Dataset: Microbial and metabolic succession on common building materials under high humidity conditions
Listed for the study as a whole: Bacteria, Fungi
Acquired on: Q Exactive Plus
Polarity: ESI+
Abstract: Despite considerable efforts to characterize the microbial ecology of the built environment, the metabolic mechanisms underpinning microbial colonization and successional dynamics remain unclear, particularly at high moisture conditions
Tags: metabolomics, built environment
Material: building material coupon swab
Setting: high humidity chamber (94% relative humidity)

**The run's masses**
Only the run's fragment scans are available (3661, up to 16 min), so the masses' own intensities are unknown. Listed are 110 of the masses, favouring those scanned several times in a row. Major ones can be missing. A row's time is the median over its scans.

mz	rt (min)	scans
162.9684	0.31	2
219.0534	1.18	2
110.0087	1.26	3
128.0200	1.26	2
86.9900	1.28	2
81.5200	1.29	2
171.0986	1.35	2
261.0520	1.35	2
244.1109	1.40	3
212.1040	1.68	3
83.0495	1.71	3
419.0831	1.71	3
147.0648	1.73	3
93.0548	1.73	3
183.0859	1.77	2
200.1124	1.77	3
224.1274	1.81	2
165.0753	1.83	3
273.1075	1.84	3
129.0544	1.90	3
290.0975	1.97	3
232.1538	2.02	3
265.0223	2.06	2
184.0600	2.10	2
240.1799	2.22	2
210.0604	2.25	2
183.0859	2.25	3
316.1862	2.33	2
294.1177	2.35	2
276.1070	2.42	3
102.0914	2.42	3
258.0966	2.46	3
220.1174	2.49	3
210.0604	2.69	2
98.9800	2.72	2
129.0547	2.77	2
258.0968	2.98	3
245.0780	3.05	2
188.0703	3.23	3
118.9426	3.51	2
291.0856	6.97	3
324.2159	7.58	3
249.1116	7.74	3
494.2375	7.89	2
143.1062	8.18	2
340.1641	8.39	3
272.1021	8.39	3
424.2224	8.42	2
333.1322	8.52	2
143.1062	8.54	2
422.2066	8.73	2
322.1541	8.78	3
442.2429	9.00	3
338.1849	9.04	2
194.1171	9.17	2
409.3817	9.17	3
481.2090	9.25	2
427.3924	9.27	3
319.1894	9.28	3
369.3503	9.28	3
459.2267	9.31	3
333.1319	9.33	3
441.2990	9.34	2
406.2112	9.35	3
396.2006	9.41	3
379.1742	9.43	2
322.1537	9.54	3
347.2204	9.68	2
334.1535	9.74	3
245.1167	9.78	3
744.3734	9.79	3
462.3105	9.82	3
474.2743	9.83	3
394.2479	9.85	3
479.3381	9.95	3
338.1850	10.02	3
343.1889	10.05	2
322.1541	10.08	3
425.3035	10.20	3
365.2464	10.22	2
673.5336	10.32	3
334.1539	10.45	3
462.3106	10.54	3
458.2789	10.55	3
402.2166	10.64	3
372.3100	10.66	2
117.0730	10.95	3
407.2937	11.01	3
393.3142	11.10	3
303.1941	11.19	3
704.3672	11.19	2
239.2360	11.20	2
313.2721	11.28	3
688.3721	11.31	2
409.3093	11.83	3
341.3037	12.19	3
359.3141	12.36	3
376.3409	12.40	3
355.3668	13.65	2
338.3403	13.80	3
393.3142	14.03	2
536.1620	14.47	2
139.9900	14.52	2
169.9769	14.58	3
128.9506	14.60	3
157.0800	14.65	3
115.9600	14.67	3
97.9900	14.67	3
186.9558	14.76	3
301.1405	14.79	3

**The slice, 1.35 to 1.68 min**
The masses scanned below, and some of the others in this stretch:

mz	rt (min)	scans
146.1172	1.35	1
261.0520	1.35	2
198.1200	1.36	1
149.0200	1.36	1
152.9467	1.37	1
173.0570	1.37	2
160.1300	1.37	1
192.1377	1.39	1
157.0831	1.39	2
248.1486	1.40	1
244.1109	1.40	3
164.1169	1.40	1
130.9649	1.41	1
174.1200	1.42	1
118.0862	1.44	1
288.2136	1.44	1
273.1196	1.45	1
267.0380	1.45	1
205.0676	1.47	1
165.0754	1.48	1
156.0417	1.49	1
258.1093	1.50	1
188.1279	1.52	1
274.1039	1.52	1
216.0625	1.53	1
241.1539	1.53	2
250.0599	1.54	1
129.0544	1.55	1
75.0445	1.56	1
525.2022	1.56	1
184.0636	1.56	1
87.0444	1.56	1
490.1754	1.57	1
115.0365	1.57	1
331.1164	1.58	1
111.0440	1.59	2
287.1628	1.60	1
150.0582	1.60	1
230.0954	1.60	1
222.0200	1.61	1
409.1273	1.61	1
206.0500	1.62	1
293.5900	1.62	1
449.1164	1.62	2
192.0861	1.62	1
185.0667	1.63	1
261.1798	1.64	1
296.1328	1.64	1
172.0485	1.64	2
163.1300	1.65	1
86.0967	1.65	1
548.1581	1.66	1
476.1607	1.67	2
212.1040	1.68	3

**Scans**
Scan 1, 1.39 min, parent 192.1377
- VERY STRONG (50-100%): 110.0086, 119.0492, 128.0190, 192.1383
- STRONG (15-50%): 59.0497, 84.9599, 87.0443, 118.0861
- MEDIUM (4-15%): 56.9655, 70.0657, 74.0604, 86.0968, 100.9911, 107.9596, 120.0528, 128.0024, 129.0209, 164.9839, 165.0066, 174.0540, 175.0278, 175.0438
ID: Tentative composition C12H18NO+. A better scan would help confirm this. Some main peaks are unassigned, so the spectrum may be mixed.

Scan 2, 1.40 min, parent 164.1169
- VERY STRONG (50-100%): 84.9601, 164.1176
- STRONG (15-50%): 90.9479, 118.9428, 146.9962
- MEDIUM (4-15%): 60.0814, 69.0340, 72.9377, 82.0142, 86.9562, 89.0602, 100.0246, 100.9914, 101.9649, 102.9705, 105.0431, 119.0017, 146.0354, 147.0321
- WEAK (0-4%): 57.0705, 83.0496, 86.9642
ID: Mass differences fit C3H9N to 105.0431. Small ions: 89.0602 C4H9O2+, 60.0814 C3H10N+. No confident formula. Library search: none.

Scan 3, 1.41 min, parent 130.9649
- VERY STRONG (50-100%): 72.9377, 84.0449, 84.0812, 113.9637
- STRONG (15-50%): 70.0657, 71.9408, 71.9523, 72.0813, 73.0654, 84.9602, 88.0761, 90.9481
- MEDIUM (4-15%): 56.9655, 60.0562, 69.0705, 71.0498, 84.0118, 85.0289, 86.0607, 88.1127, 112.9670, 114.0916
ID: Mass differences fit CH2O2 to 84.9602, C2H2O3 to 56.9655. No confident formula. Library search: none.

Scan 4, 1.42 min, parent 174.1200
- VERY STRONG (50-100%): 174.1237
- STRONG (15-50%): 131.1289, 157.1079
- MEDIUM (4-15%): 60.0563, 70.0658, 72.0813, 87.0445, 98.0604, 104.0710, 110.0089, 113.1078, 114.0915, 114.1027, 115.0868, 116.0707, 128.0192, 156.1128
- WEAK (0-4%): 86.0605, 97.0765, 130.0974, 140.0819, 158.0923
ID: Small ions: 113.1078 C6H13N2+. No confident formula. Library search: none.

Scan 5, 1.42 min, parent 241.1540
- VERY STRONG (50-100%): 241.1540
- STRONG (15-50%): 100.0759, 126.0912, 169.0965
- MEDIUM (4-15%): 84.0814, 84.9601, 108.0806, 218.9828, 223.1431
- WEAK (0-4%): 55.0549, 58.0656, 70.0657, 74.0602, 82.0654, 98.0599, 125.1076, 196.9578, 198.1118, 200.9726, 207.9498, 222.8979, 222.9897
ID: The ion is C12H21N2O3+. (p = 0.99).
Peaks:
241.1540 C12H21N2O3+ precursor
223.1431 C12H19N2O2+ loss of H2O
198.1118 C10H16NO3+ loss of C2H5N
169.0965 C8H13N2O2+ loss of C4H8O
126.0912 C7H12NO+
125.1076 C7H13N2+
108.0806 C7H10N+
100.0759 C5H10NO+
84.0814 C5H10N+
82.0654 C5H8N+
58.0656 C3H8N+

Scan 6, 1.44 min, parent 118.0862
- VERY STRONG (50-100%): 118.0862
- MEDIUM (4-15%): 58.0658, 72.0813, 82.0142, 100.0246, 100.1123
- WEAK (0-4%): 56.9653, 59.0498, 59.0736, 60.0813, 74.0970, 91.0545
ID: The ion is C5H12NO2+.

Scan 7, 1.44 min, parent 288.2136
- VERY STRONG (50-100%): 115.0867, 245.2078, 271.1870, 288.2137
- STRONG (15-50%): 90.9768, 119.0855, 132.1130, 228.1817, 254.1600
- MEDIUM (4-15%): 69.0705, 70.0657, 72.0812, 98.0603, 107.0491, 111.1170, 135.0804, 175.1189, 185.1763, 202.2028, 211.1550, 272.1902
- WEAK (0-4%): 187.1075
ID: Ion C11H26N7O2+, likely [M+H]+ of C11H25N7O2; structure open. (p = 0.80). Likely class: Carboxylic acids and derivatives.
Peaks:
288.2137 C11H26N7O2+ precursor
271.1870 C11H23N6O2+ loss of NH3
245.2078 C10H25N6O+ loss of HNCO
228.1817 C10H22N5O+ loss of CH4N2O
211.1550 C10H19N4O+ loss of CH7N3O
202.2028 C9H24N5+ loss of C2H2N2O2
185.1763 C9H21N4+
175.1189 C6H15N4O2+
132.1130 C5H14N3O+
115.0867 C5H11N2O+
98.0603 C5H8NO+
72.0812 C4H10N+
70.0657 C4H8N+
69.0705 C5H9+

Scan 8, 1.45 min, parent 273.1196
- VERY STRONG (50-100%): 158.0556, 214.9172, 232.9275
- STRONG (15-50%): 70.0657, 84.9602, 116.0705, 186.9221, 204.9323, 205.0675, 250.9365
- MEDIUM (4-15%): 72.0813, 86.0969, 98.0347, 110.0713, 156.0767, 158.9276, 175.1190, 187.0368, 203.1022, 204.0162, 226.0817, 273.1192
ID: Small ions: 156.0767 C6H10N3O2+, 116.0705 C5H10NO2+, 110.0713 C5H8N3+, 72.0813 C4H10N+, 70.0657 C4H8N+. Often a marker: 70.0657 (proline immonium); isomers are possible. No confident formula. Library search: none.

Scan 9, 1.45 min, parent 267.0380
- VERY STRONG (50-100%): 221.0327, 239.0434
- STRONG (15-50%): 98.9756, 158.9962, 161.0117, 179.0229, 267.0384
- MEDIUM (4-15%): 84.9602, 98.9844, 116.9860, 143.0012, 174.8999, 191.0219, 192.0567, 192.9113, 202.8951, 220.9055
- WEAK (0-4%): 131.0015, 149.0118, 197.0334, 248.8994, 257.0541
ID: Likely calcium adduct ion: CaC7H15O8+. (p = 0.75)

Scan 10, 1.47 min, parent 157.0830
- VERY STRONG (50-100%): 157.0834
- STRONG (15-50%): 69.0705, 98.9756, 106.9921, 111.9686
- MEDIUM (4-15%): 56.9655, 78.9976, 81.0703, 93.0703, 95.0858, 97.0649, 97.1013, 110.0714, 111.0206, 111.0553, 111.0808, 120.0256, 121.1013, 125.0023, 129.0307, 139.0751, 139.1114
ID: Tentative composition C6H14NaO3+.

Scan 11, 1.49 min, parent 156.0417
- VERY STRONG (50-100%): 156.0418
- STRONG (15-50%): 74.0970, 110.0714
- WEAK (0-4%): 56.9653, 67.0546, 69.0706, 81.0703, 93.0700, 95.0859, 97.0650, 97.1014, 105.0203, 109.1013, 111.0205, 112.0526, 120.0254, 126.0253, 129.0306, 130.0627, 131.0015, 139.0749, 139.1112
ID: The ion is C5H11KNO2+. Another ion of the same compound would help confirm this.

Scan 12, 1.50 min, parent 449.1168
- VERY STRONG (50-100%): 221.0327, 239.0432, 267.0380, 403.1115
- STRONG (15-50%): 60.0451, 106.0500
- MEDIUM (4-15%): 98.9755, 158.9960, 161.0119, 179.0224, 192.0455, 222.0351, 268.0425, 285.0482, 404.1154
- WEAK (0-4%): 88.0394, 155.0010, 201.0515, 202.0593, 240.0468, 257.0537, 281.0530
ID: Mass differences fit CH2O2 to 403.1115. Small ions: 106.0500 C3H8NO3+, 60.0451 C2H6NO+. No confident formula. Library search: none.

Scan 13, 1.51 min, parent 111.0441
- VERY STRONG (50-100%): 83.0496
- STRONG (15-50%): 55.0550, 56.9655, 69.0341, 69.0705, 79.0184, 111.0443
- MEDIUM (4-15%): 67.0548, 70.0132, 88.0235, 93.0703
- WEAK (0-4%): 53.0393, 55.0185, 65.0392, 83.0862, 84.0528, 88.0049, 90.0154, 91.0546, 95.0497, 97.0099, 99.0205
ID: Ion C6H7O2+, likely [M+H]+ of C6H6O2; structure open. (p = 0.76).
Possible structures for C6H6O2 [M+H]+ (probability):
7% methyl pent-4-en-2-ynoate, C=CC#CC(=O)OC
5% methyl cyclobutadienecarboxylate, COC(=O)C1=CC=C1
3% 5-methoxypent-4-en-2-ynal, COC=CC#CC=O
85% other
Peaks:
111.0443 C6H7O2+ precursor
83.0496 C5H7O+ loss of CO
79.0184 C5H3O+ loss of CH4O
69.0341 C4H5O+ loss of C2H2O
67.0548 C5H7+ loss of CO2
55.0550 C4H7+ loss of C2O2

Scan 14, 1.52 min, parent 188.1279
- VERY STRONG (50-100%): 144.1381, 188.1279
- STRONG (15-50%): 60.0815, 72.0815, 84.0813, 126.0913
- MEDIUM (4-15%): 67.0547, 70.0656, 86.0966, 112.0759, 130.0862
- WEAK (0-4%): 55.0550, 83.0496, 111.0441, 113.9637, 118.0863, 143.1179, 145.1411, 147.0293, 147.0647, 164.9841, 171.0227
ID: The ion is C9H18NO3+. (p = 0.99).
Peaks:
188.1279 C9H18NO3+ precursor
144.1381 C8H18NO+ loss of CO2
130.0862 C6H12NO2+ loss of C3H6O
126.0913 C7H12NO+ loss of C2H6O2
118.0863 C5H12NO2+ loss of C4H6O
112.0759 C6H10NO+ loss of C3H8O2
86.0966 C5H12N+
84.0813 C5H10N+
72.0815 C4H10N+
70.0656 C4H8N+
67.0547 C5H7+
60.0815 C3H10N+

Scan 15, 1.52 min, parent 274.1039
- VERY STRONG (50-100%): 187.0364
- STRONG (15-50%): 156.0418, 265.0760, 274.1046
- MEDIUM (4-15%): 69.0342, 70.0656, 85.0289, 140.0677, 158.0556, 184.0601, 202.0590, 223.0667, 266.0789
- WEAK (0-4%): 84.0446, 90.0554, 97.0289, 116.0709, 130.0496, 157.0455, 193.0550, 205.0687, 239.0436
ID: Tentative composition C13H17NNaO4+. A better scan would help confirm this. (p = 0.75).
Possible structures for C13H17NO4 [M+Na]+ (probability):
14% 2-hydroxy-3-methoxy-5-(morpholin-4-ylmethyl)benzaldehyde, COc1cc(CN2CCOCC2)cc(C=O)c1O
3% methyl 2-hydroxy-5-(morpholin-4-ylmethyl)benzoate, COC(=O)c1cc(CN2CCOCC2)ccc1O
83% other
Peaks:
274.1046 C13H17NNaO4+ precursor
187.0364 C9H8NaO3+ loss of C4H9NO
184.0601 C8H10NO4+ loss of C5H7Na
156.0418 C8H7NNaO+
140.0677 C5H11NNaO2+
85.0289 C4H5O2+
70.0656 C4H8N+
69.0342 C4H5O+

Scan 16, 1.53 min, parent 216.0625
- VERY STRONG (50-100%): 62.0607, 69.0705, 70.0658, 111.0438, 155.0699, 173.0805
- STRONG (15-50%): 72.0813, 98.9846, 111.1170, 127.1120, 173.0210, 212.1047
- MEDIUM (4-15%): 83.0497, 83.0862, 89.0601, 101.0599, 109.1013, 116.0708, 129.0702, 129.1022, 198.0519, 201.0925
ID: Tentative composition C5H15NO6P+. (p = 0.78).
Peaks:
198.0519 C5H13NO5P+ loss of H2O
173.0210 C3H10O6P+ loss of C2H5N
116.0708 C5H10NO2+
101.0599 C5H9O2+
98.9846 H4O4P+
89.0601 C4H9O2+
83.0497 C5H7O+
72.0813 C4H10N+
70.0658 C4H8N+
69.0705 C5H9+
62.0607 C2H8NO+

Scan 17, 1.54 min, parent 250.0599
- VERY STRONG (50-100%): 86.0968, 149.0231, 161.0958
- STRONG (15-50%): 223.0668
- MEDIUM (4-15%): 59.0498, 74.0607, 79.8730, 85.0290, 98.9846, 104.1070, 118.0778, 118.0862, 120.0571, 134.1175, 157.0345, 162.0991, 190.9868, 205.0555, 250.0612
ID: Tentative composition C7H18KNO4P+. Another ion of the same compound would help confirm this. (p = 0.89).
Peaks:
250.0612 C7H18KNO4P+ precursor
190.9868 C4H9KO4P+ loss of C3H9N
104.1070 C5H14NO+
86.0968 C5H12N+
74.0607 C3H8NO+
59.0498 C3H7O+

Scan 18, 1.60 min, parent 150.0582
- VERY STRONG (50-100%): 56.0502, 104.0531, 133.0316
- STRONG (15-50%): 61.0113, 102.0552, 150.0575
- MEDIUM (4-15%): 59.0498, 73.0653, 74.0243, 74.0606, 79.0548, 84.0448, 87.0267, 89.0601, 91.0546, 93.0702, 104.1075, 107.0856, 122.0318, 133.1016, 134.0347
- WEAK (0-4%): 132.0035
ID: Neutral formula C5H11NO2S ([M+H]+); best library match Methionine, SMILES CSCCC(N)C(=O)O.
Peaks:
150.0575 C5H12NO2S+ precursor
133.0316 C5H9O2S+ loss of NH3
104.0531 C4H10NS+ loss of CH2O2
102.0552 C4H8NO2+ loss of CH4S
87.0267 C4H7S+ loss of CH5NO2
84.0448 C4H6NO+
74.0606 C3H8NO+ loss of C2H4OS
74.0243 C2H4NO2+ loss of C3H8S
61.0113 C2H5S+ loss of C3H7NO2
56.0502 C3H6N+ loss of C2H6O2S

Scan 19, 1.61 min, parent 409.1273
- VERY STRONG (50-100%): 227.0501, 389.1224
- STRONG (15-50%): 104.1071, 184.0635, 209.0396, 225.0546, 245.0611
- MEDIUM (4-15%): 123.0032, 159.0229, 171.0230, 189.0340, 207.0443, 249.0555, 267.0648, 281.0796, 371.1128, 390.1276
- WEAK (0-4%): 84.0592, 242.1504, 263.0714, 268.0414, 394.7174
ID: Mass differences fit HF to 389.1224. Small ions: 104.1071 C5H14NO+. Often a marker: 104.1071 (choline); isomers are possible. No confident formula. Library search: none.

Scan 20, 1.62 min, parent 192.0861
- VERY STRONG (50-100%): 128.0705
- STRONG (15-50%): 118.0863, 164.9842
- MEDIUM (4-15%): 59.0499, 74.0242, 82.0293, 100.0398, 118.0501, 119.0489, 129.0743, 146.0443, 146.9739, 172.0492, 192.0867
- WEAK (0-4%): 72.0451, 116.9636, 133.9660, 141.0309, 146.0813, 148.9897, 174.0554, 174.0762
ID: Ion C7H14NO5+, likely [M+H]+ of C7H13NO5; structure open. (p = 0.93). Likely class: Carboxylic acids and derivatives.
Peaks:
192.0867 C7H14NO5+ precursor
146.0443 C5H8NO4+ loss of C2H6O
128.0705 C6H10NO2+ loss of CH2O2 + H2O
118.0863 C5H12NO2+ loss of C2H2O3
118.0501 C4H8NO3+ loss of C3H6O2
100.0398 C4H6NO2+ loss of C3H8O3
82.0293 C4H4NO+
74.0242 C2H4NO2+
59.0499 C3H7O+

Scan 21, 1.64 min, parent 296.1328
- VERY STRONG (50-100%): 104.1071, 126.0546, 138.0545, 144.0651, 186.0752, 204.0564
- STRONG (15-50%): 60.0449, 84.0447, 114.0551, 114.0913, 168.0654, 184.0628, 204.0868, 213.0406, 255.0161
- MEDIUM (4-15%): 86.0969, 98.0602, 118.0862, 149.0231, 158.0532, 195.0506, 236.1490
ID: Tentative composition C11H22NO8+. (p = 0.61).
Possible structures for C11H21NO8 [M+H]+ (probability):
15% CC(=O)NC1C(OCC(O)CO)OC(CO)C(O)C1O
11% CC(=O)NC1C(OC(CO)CO)OC(CO)C(O)C1O
74% other
Peaks:
204.0868 C8H14NO5+ loss of C3H8O3
195.0506 C6H11O7+
186.0752 C8H12NO4+
168.0654 C8H10NO3+
149.0231 C8H5O3+
144.0651 C6H10NO3+
138.0545 C7H8NO2+
126.0546 C6H8NO2+
118.0862 C5H12NO2+
114.0913 C6H12NO+
114.0551 C5H8NO2+
104.1071 C5H14NO+
98.0602 C5H8NO+
86.0969 C5H12N+
84.0447 C4H6NO+
60.0449 C2H6NO+

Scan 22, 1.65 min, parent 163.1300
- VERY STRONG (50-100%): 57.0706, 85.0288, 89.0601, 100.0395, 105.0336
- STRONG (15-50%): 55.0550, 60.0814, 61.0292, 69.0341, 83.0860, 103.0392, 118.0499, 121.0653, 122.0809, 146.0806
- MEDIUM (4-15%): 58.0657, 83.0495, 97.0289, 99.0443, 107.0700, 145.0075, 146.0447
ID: Small ions: 89.0601 C4H9O2+. Often a marker: 89.0601 (polyethylene glycol unit); isomers are possible. No confident formula. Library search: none.

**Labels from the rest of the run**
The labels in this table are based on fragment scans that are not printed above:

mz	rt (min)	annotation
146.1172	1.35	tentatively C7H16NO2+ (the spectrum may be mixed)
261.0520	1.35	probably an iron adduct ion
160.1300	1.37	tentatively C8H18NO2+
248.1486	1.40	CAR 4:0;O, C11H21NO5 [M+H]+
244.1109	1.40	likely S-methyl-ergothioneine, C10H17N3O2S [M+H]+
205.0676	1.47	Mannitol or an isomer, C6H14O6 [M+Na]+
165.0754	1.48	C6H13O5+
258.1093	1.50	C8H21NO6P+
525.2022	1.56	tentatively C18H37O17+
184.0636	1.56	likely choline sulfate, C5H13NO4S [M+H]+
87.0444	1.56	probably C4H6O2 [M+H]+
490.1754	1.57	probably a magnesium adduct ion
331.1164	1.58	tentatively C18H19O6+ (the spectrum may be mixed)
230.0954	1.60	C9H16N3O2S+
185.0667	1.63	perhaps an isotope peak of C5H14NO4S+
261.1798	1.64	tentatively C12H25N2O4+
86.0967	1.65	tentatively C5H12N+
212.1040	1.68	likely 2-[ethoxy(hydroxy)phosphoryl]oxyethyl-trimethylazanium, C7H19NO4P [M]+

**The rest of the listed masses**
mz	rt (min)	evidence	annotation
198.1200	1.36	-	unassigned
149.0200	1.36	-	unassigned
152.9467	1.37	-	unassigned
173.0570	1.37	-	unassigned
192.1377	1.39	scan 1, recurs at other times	tentatively C12H18NO+ (the spectrum may be mixed) (perhaps background, or a peak's tail)
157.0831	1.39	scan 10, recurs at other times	tentatively C6H14NaO3+ (perhaps background, or a peak's tail)
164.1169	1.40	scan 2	unassigned
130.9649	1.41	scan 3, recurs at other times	unassigned (perhaps background, or a peak's tail)
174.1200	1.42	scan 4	unassigned
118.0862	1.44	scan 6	probably C5H12NO2+
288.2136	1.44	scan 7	probably C11H25N7O2 [M+H]+
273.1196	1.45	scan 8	unassigned
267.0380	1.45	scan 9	probably a calcium adduct ion
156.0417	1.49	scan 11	probably C5H11KNO2+
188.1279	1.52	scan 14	C9H18NO3+
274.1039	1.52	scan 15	tentatively C13H17NNaO4+
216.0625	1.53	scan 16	tentatively C5H15NO6P+
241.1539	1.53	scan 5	C12H21N2O3+
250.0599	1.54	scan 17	tentatively C7H18KNO4P+
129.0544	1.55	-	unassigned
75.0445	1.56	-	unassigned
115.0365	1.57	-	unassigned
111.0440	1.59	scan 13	probably C6H6O2 [M+H]+
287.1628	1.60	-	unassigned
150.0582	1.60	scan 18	putatively Methionine, C5H11NO2S [M+H]+
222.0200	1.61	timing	probably [M+K]+ of the molecule that gives 184.0636 (likely choline sulfate)
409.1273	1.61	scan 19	unassigned
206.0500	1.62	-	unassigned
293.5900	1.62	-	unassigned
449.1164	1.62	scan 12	unassigned
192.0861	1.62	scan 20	probably C7H13NO5 [M+H]+
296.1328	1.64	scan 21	tentatively C11H22NO8+
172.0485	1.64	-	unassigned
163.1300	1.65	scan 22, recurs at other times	unassigned (perhaps background, or a peak's tail)
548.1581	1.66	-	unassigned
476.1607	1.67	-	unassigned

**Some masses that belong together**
- At 1.56 min, 2 masses probably come from one molecule, likely choline sulfate (C5H13NO4S): 184.0636 [M+H]+ and 222.0200 [M+K]+.